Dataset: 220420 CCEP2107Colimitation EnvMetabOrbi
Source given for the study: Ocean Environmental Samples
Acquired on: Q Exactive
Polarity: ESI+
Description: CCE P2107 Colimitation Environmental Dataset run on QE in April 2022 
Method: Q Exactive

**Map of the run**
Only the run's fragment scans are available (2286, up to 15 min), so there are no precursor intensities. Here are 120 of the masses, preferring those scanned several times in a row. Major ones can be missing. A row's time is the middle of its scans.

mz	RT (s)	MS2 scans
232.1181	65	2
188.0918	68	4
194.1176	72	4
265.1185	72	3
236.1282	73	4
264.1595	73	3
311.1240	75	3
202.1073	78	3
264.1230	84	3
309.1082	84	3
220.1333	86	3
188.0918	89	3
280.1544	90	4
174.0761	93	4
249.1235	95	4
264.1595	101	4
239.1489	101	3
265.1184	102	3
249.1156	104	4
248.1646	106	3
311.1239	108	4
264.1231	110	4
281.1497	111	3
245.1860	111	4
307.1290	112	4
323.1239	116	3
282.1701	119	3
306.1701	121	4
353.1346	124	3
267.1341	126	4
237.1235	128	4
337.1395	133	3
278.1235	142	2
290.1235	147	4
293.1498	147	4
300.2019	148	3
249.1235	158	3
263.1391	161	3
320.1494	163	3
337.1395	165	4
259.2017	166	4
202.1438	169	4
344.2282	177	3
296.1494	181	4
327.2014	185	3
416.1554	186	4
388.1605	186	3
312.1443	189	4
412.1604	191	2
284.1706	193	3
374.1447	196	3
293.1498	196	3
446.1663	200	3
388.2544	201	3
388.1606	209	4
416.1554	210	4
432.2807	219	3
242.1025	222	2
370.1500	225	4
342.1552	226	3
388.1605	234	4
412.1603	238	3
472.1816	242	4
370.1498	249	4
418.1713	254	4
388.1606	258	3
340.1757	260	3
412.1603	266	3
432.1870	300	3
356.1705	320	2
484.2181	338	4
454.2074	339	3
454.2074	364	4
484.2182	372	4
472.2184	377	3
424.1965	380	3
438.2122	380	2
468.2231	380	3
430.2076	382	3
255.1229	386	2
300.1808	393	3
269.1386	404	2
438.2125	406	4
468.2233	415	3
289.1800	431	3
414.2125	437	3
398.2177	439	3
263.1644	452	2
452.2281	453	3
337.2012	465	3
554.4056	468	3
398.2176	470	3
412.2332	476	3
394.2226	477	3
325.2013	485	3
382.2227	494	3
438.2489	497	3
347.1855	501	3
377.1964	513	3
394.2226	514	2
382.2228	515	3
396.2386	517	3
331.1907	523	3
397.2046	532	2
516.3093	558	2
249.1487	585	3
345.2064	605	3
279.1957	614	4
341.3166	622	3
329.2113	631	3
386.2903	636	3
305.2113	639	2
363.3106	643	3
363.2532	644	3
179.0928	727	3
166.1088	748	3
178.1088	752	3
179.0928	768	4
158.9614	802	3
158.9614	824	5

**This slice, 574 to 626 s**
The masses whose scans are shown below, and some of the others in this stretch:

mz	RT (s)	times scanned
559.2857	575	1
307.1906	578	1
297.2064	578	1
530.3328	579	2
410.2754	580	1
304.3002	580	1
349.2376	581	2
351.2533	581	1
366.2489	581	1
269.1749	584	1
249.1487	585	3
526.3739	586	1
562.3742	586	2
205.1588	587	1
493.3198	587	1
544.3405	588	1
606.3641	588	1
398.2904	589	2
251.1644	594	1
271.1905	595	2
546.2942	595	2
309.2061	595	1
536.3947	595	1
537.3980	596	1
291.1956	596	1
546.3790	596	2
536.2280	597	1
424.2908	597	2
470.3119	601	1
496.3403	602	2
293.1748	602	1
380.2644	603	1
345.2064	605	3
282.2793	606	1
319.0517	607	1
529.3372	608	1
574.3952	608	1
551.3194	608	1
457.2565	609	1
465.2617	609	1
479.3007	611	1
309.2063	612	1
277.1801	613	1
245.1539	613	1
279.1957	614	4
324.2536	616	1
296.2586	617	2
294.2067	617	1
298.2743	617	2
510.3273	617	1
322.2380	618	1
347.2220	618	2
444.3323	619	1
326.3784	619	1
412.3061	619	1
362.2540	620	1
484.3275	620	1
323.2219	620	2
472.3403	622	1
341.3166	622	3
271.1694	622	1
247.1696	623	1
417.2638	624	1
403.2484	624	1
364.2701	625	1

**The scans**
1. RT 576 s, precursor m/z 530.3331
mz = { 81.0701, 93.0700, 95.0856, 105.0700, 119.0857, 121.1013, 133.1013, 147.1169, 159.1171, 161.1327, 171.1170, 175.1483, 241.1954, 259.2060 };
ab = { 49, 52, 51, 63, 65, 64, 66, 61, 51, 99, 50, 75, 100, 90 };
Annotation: Likely formula C27H44O9 ([M+NH4]+, ion C27H48NO9+). Estimated probability 0.97.
Peaks:
259.2060 C18H27O+
241.1954 C18H25+
175.1483 C13H19+
171.1170 C13H15+
161.1327 C12H17+
159.1171 C12H15+
147.1169 C11H15+
121.1013 C9H13+
119.0857 C9H11+
105.0700 C8H9+
95.0856 C7H11+
93.0700 C7H9+
81.0701 C6H9+

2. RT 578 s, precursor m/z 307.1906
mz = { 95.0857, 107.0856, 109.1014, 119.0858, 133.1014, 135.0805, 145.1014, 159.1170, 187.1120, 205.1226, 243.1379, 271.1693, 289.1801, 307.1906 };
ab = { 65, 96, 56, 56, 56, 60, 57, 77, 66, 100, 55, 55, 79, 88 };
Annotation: The ion is C18H27O4+. Estimated probability 1.00.
Peaks:
307.1906 precursor
289.1801 C18H25O3+ loss of H2O
271.1693 C18H23O2+ loss of 2 H2O
243.1379 C16H19O2+
205.1226 C13H17O2+
187.1120 C13H15O+
159.1170 C12H15+
145.1014 C11H13+
135.0805 C9H11O+
119.0858 C9H11+
109.1014 C8H13+
107.0856 C8H11+
95.0857 C7H11+

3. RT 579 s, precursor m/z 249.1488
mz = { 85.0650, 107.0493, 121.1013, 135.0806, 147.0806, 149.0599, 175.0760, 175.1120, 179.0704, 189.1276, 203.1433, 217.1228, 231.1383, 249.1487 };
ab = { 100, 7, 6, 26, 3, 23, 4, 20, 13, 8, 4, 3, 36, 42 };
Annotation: The ion is C15H21O3+. Estimated probability 1.00.
Peaks:
249.1487 precursor
231.1383 C15H19O2+ loss of H2O
189.1276 C13H17O+ loss of C2H4O2
179.0704 C10H11O3+ loss of C5H10
175.1120 C12H15O+ loss of C3H6O2
149.0599 C9H9O2+
135.0806 C9H11O+
121.1013 C9H13+
107.0493 C7H7O+
85.0650 C5H9O+

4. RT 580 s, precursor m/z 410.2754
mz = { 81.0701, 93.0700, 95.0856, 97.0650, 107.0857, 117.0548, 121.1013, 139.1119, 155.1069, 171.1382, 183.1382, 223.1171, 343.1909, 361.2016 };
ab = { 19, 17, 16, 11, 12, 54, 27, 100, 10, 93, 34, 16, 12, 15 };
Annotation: Likely formula C19H36O8 ([M+NH4]+, ion C19H40NO8+). Estimated probability 0.98.
Peaks:
223.1171 C9H19O6+
183.1382 C11H19O2+
171.1382 C10H19O2+
155.1069 C9H15O2+
139.1119 C9H15O+
121.1013 C9H13+
117.0548 C5H9O3+
107.0857 C8H11+
97.0650 C6H9O+
95.0856 C7H11+
93.0700 C7H9+
81.0701 C6H9+

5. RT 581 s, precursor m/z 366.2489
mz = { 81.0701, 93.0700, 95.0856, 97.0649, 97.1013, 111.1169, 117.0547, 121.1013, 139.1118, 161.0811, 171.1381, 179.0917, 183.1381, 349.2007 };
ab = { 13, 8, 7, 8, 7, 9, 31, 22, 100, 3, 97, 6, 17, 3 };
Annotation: Likely formula C17H32O7 ([M+NH4]+, ion C17H36NO7+). Estimated probability 0.99.
Peaks:
183.1381 C11H19O2+
179.0917 C7H15O5+
171.1381 C10H19O2+
139.1118 C9H15O+
121.1013 C9H13+
117.0547 C5H9O3+
111.1169 C8H15+
97.1013 C7H13+
97.0649 C6H9O+
95.0856 C7H11+
93.0700 C7H9+
81.0701 C6H9+

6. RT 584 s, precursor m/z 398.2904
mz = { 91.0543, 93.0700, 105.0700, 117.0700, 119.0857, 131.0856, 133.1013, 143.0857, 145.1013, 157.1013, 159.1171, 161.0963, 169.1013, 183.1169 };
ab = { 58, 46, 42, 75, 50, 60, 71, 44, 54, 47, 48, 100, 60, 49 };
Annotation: The ion is C22H40NO5+. Estimated probability 1.00.
Peaks:
183.1169 C14H15+
169.1013 C13H13+
161.0963 C11H13O+
159.1171 C12H15+
157.1013 C12H13+
145.1013 C11H13+
143.0857 C11H11+
131.0856 C10H11+
119.0857 C9H11+
117.0700 C9H9+
105.0700 C8H9+
93.0700 C7H9+
91.0543 C7H7+

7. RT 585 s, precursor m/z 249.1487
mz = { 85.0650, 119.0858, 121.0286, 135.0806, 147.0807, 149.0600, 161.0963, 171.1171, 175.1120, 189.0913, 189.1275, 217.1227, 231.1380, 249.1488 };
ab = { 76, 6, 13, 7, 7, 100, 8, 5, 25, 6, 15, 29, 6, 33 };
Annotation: The ion is C15H21O3+. Estimated probability 1.00.
Peaks:
249.1488 precursor
231.1380 C15H19O2+ loss of H2O
217.1227 C14H17O2+ loss of CH4O
189.1275 C13H17O+ loss of C2H4O2
189.0913 C12H13O2+ loss of C3H8O
175.1120 C12H15O+ loss of C3H6O2
171.1171 C13H15+ loss of C2H6O3
161.0963 C11H13O+ loss of C4H8O2
149.0600 C9H9O2+
147.0807 C10H11O+
135.0806 C9H11O+
121.0286 C7H5O2+
119.0858 C9H11+
85.0650 C5H9O+

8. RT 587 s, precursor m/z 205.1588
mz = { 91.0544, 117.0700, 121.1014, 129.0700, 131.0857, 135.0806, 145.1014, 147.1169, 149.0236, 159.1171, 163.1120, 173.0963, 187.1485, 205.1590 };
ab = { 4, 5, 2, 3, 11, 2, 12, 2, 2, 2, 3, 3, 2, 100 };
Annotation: The ion is C14H21O+. Estimated probability 1.00.
Peaks:
205.1590 precursor
187.1485 C14H19+ loss of H2O
163.1120 C11H15O+ loss of C3H6
159.1171 C12H15+ loss of C2H6O
147.1169 C11H15+ loss of C3H6O
145.1014 C11H13+ loss of C3H8O
135.0806 C9H11O+ loss of C5H10
131.0857 C10H11+ loss of C4H10O
121.1014 C9H13+ loss of C5H8O
117.0700 C9H9+ loss of C5H12O
91.0544 C7H7+

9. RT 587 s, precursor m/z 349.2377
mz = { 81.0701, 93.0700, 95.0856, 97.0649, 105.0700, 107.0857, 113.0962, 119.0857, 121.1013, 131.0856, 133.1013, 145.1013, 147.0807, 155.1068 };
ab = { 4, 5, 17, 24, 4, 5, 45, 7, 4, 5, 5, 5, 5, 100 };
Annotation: Likely formula C21H32O4 ([M+H]+, ion C21H33O4+). Estimated probability 0.87.
Peaks:
155.1068 C9H15O2+
147.0807 C10H11O+
145.1013 C11H13+
131.0856 C10H11+
121.1013 C9H13+
119.0857 C9H11+
113.0962 C7H13O+
107.0857 C8H11+
105.0700 C8H9+
97.0649 C6H9O+
95.0856 C7H11+
93.0700 C7H9+
81.0701 C6H9+

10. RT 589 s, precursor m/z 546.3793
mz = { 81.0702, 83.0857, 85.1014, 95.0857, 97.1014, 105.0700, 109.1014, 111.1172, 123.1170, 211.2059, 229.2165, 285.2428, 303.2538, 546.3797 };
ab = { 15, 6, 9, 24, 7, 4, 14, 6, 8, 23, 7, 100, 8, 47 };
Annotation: The ion is C32H52NO6+. A better scan would help confirm this. Estimated probability 0.95.
Peaks:
546.3797 precursor
303.2538 C17H35O4+
285.2428 C17H33O3+
229.2165 C14H29O2+
211.2059 C14H27O+
123.1170 C9H15+
111.1172 C8H15+
109.1014 C8H13+
105.0700 C8H9+
97.1014 C7H13+
95.0857 C7H11+
85.1014 C6H13+
83.0857 C6H11+
81.0702 C6H9+

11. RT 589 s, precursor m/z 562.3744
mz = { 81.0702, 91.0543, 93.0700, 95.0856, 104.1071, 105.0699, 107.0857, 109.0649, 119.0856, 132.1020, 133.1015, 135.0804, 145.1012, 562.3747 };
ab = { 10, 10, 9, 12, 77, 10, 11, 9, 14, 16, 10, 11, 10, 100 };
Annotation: The ion is C32H52NO7+. Estimated probability 0.98.
Peaks:
562.3747 precursor
145.1012 C11H13+
135.0804 C9H11O+
132.1020 C6H14NO2+
119.0856 C9H11+
109.0649 C7H9O+
107.0857 C8H11+
105.0699 C8H9+
104.1071 C5H14NO+
95.0856 C7H11+
93.0700 C7H9+
91.0543 C7H7+
81.0702 C6H9+

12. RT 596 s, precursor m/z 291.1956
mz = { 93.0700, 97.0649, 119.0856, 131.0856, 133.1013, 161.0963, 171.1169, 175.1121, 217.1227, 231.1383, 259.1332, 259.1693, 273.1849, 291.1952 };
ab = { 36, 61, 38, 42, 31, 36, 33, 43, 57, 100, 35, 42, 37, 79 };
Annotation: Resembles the [M+H]+ spectrum of 8-[3-oxo-2-[(E)-pent-2-enyl]cyclopenten-1-yl]octanoic acid (CCC=CCC1=C(CCCCCCCC(=O)O)CCC1=O, m/z 293.2111); the precursor differs by -H2. 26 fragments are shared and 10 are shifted. Formula C18H26O3, [M+H]+. The scaffold is a hypothesis.
Peaks:
291.1952 precursor
273.1849 C18H25O2+ loss of H2O
231.1383 C15H19O2+ loss of C3H8O
217.1227 C14H17O2+ loss of C4H10O
175.1121 C12H15O+
171.1169 C13H15+
161.0963 C11H13O+
131.0856 C10H11+
119.0856 C9H11+
97.0649 C6H9O+
93.0700 C7H9+

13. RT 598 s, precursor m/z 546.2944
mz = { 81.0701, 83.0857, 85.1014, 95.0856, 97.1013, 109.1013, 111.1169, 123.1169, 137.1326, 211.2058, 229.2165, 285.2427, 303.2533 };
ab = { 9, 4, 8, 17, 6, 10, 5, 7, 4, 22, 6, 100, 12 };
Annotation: Tentatively the lipid SQMG 14:0 (C23H44O11S, [M+NH4]+). Estimated probability 0.67.
Peaks:
303.2533 C17H35O4+
285.2427 C17H33O3+
229.2165 C14H29O2+
211.2058 C14H27O+
137.1326 C10H17+
123.1169 C9H15+
111.1169 C8H15+
109.1013 C8H13+
97.1013 C7H13+
95.0856 C7H11+
85.1014 C6H13+
81.0701 C6H9+

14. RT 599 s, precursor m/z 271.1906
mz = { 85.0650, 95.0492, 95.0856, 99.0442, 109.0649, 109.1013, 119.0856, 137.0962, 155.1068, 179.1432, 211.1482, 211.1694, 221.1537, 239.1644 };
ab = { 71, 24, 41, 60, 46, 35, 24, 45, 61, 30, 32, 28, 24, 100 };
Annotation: Likely formula C15H26O4 ([M+H]+, ion C15H27O4+). Estimated probability 0.73.
Peaks:
239.1644 C14H23O3+ loss of CH4O
221.1537 C14H21O2+
211.1694 C13H23O2+ loss of C2H4O2
179.1432 C12H19O+ loss of C3H8O3
155.1068 C9H15O2+
137.0962 C9H13O+
119.0856 C9H11+
109.1013 C8H13+
109.0649 C7H9O+
99.0442 C5H7O2+
95.0856 C7H11+
95.0492 C6H7O+
85.0650 C5H9O+

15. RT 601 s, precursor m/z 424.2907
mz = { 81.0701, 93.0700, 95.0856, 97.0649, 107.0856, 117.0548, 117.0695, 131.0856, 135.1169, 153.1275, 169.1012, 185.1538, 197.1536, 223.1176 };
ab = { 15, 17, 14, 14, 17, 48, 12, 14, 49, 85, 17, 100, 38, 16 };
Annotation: Likely formula C20H38O8 ([M+NH4]+, ion C20H42NO8+). Estimated probability 0.97.
Peaks:
223.1176 C9H19O6+
197.1536 C12H21O2+
185.1538 C11H21O2+
169.1012 C13H13+
153.1275 C10H17O+
135.1169 C10H15+
131.0856 C10H11+
117.0695 C9H9+
117.0548 C5H9O3+
107.0856 C8H11+
97.0649 C6H9O+
95.0856 C7H11+
93.0700 C7H9+
81.0701 C6H9+

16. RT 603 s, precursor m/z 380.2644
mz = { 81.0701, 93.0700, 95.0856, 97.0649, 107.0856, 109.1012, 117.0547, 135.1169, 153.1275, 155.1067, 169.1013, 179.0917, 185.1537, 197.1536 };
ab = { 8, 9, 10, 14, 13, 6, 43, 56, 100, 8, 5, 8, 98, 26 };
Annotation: Likely formula C18H34O7 ([M+NH4]+, ion C18H38NO7+). Estimated probability 0.99.
Peaks:
197.1536 C12H21O2+
185.1537 C11H21O2+
179.0917 C7H15O5+
169.1013 C13H13+
155.1067 C9H15O2+
153.1275 C10H17O+
135.1169 C10H15+
117.0547 C5H9O3+
109.1012 C8H13+
107.0856 C8H11+
97.0649 C6H9O+
95.0856 C7H11+
93.0700 C7H9+
81.0701 C6H9+

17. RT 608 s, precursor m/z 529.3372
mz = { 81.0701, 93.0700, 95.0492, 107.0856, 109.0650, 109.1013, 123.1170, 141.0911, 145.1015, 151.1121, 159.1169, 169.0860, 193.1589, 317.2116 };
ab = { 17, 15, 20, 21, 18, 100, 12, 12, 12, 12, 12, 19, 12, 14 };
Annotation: The ion is C28H49O9+. Another ion of the same compound would help confirm this. Estimated probability 0.96.
Peaks:
193.1589 C13H21O+
169.0860 C9H13O3+
159.1169 C12H15+
151.1121 C10H15O+
145.1015 C11H13+
141.0911 C8H13O2+
123.1170 C9H15+
109.1013 C8H13+
109.0650 C7H9O+
107.0856 C8H11+
95.0492 C6H7O+
93.0700 C7H9+
81.0701 C6H9+

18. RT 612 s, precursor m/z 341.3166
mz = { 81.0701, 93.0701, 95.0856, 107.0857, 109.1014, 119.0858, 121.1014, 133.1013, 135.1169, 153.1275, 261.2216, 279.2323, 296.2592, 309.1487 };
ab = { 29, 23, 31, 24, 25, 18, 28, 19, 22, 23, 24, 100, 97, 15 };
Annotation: Likely formula C20H40N2O2 ([M+H]+, ion C20H41N2O2+). A better scan would help confirm this. Estimated probability 0.86.
Peaks:
296.2592 C18H34NO2+ loss of C2H7N
153.1275 C10H17O+
135.1169 C10H15+
121.1014 C9H13+
119.0858 C9H11+
109.1014 C8H13+
107.0857 C8H11+
95.0856 C7H11+
93.0701 C7H9+
81.0701 C6H9+

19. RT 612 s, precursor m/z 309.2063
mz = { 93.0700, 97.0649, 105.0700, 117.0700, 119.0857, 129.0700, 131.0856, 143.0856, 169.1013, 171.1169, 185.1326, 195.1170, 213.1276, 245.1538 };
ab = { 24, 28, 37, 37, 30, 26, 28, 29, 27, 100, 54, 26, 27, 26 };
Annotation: Likely formula C18H28O4 ([M+H]+, ion C18H29O4+). Estimated probability 0.73.
Peaks:
245.1538 C16H21O2+
213.1276 C15H17O+
195.1170 C15H15+
169.1013 C13H13+
143.0856 C11H11+
131.0856 C10H11+
129.0700 C10H9+
119.0857 C9H11+
117.0700 C9H9+
105.0700 C8H9+
97.0649 C6H9O+
93.0700 C7H9+

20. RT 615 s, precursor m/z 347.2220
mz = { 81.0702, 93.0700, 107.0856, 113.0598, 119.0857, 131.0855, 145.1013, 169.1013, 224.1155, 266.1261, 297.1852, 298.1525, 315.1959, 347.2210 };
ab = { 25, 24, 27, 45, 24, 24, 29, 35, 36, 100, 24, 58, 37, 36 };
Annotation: The ion is C21H31O4+. Estimated probability 1.00.
Peaks:
347.2210 precursor
315.1959 C20H27O3+ loss of CH4O
297.1852 C20H25O2+
169.1013 C13H13+
145.1013 C11H13+
131.0855 C10H11+
119.0857 C9H11+
113.0598 C6H9O2+
107.0856 C8H11+
93.0700 C7H9+
81.0702 C6H9+

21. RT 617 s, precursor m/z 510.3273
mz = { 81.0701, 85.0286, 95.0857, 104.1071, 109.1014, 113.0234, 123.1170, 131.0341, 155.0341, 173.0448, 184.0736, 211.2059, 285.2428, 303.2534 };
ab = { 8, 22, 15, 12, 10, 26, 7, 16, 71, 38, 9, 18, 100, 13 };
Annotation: Likely formula C24H44O10 ([M+NH4]+, ion C24H48NO10+). Estimated probability 0.98.
Peaks:
303.2534 C17H35O4+
285.2428 C17H33O3+
211.2059 C14H27O+
173.0448 C7H9O5+
155.0341 C7H7O4+
131.0341 C5H7O4+
123.1170 C9H15+
113.0234 C5H5O3+
109.1014 C8H13+
95.0857 C7H11+
85.0286 C4H5O2+
81.0701 C6H9+

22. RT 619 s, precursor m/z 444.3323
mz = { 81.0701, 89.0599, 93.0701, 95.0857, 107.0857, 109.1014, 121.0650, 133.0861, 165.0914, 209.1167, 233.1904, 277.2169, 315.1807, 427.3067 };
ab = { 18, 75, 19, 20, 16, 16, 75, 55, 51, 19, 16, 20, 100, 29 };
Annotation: [M+NH4]+ of C24H42O6; best candidate, uncertain: CC(C)(C)CC(C)(C)c1ccc(OCCOCCOCCOCCOCCO)cc1. Estimated probability 0.54.
Peaks:
427.3067 C24H43O6+ loss of NH3
315.1807 C16H27O6+
233.1904 C16H25O+
209.1167 C12H17O3+
165.0914 C10H13O2+
121.0650 C8H9O+
109.1014 C8H13+
107.0857 C8H11+
95.0857 C7H11+
93.0701 C7H9+
81.0701 C6H9+
Ranked candidates for C24H42O6 [M+NH4]+:
CC(C)(C)CC(C)(C)c1ccc(OCCOCCOCCOCCOCCO)cc1 (54%)
none of these (46%)

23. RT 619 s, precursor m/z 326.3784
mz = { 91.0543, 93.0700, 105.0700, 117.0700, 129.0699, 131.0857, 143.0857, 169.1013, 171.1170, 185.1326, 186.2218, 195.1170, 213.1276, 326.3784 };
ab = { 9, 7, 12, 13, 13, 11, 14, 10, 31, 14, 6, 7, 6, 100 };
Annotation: Tentative composition C22H48N+. This spectrum alone may not be enough to confirm it.

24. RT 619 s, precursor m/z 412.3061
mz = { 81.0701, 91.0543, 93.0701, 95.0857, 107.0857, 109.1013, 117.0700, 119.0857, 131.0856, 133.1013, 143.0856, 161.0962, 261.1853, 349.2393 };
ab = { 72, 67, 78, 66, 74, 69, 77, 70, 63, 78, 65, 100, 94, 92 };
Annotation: Tentative composition C23H42NO5+. Estimated probability 0.53.
Peaks:
161.0962 C11H13O+
143.0856 C11H11+
131.0856 C10H11+
119.0857 C9H11+
117.0700 C9H9+
109.1013 C8H13+
107.0857 C8H11+
95.0857 C7H11+
93.0701 C7H9+
91.0543 C7H7+
81.0701 C6H9+

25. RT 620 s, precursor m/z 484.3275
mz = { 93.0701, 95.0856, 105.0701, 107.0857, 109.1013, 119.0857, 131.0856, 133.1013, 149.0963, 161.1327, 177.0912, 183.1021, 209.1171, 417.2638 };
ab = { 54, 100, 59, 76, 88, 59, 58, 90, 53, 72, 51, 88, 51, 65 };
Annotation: Likely formula C26H42O7 ([M+NH4]+, ion C26H46NO7+). Estimated probability 0.96.
Peaks:
417.2638 C25H37O5+
209.1171 C12H17O3+
183.1021 C10H15O3+
177.0912 C11H13O2+
161.1327 C12H17+
149.0963 C10H13O+
131.0856 C10H11+
119.0857 C9H11+
109.1013 C8H13+
107.0857 C8H11+
105.0701 C8H9+
95.0856 C7H11+
93.0701 C7H9+

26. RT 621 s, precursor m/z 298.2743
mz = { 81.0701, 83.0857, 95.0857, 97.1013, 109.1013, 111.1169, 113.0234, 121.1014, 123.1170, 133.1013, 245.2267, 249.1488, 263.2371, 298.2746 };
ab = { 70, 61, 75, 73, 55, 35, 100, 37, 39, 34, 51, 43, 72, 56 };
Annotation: The ion is C18H36NO2+. Estimated probability 1.00. Class: Fatty Acyls.
Peaks:
298.2746 precursor
263.2371 C18H31O+ loss of H2O + NH3
245.2267 C18H29+ loss of 2 H2O + NH3
123.1170 C9H15+
121.1014 C9H13+
111.1169 C8H15+
109.1013 C8H13+
97.1013 C7H13+
95.0857 C7H11+
83.0857 C6H11+
81.0701 C6H9+
Ranked candidates for C18H35NO2 [M+H]+:
CCCCCCCCCC(=O)CCCCCCCC(N)=O (in silico) (17%)
8-(3-octyloxiran-2-yl)octanamide, CCCCCCCCC1OC1CCCCCCCC(N)=O (4%)
none of these (79%)

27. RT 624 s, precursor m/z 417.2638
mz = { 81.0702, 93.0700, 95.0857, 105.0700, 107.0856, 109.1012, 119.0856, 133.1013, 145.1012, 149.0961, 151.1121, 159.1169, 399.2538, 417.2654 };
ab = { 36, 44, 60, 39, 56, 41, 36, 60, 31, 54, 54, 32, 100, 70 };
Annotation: The ion is C25H37O5+. Estimated probability 0.99.
Peaks:
417.2654 precursor
399.2538 C25H35O4+ loss of H2O
159.1169 C12H15+
151.1121 C10H15O+
149.0961 C10H13O+
145.1012 C11H13+
119.0856 C9H11+
109.1012 C8H13+
107.0856 C8H11+
105.0700 C8H9+
95.0857 C7H11+
93.0700 C7H9+
81.0702 C6H9+

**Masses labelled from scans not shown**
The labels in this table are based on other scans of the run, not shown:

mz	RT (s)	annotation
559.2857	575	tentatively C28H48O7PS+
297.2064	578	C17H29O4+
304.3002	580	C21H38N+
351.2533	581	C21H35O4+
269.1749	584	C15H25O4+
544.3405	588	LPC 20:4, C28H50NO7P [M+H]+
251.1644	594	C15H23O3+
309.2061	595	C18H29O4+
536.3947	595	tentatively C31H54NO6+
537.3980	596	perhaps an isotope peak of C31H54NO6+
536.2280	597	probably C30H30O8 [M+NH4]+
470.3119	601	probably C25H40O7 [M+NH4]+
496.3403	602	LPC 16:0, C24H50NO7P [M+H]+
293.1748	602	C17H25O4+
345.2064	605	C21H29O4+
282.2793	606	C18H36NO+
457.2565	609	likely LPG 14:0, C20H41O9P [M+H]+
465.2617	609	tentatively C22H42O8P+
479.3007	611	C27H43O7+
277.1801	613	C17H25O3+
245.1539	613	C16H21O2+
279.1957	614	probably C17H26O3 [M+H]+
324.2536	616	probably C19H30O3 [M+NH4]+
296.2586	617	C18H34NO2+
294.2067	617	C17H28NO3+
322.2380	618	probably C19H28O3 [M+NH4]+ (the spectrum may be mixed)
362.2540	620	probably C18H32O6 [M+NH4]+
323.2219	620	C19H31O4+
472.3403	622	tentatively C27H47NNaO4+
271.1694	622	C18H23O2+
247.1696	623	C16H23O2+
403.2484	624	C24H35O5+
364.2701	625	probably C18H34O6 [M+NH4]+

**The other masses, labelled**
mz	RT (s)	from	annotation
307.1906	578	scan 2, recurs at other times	C18H27O4+ (perhaps background, or a peak's tail)
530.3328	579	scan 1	probably C27H44O9 [M+NH4]+
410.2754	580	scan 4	probably C19H36O8 [M+NH4]+
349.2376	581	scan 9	probably C21H32O4 [M+H]+
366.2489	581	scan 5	probably C17H32O7 [M+NH4]+
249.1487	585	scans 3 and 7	C15H21O3+
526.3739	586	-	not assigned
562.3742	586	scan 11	C32H52NO7+
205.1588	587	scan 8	C14H21O+
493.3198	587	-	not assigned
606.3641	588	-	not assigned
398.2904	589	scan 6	C22H40NO5+
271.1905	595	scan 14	probably C15H26O4 [M+H]+
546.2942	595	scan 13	tentatively SQMG 14:0, C23H44O11S [M+NH4]+
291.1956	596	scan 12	probably C18H26O3 [M+H]+
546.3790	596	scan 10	probably C32H52NO6+
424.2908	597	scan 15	probably C20H38O8 [M+NH4]+
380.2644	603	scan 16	probably C18H34O7 [M+NH4]+
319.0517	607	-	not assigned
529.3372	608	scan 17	probably C28H49O9+
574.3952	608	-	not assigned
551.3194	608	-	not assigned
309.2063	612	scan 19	probably C18H28O4 [M+H]+
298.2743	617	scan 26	C18H36NO2+
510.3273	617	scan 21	probably C24H44O10 [M+NH4]+
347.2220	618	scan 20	C21H31O4+
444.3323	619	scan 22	tentatively CC(C)(C)CC(C)(C)c1ccc(OCCOCCOCCOCCOCCO)cc1, C24H42O6 [M+NH4]+, usually a lab contaminant
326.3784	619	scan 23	tentatively C22H48N+
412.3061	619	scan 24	tentatively C23H42NO5+
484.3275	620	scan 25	probably C26H42O7 [M+NH4]+
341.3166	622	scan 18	probably C20H40N2O2 [M+H]+
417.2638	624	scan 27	C25H37O5+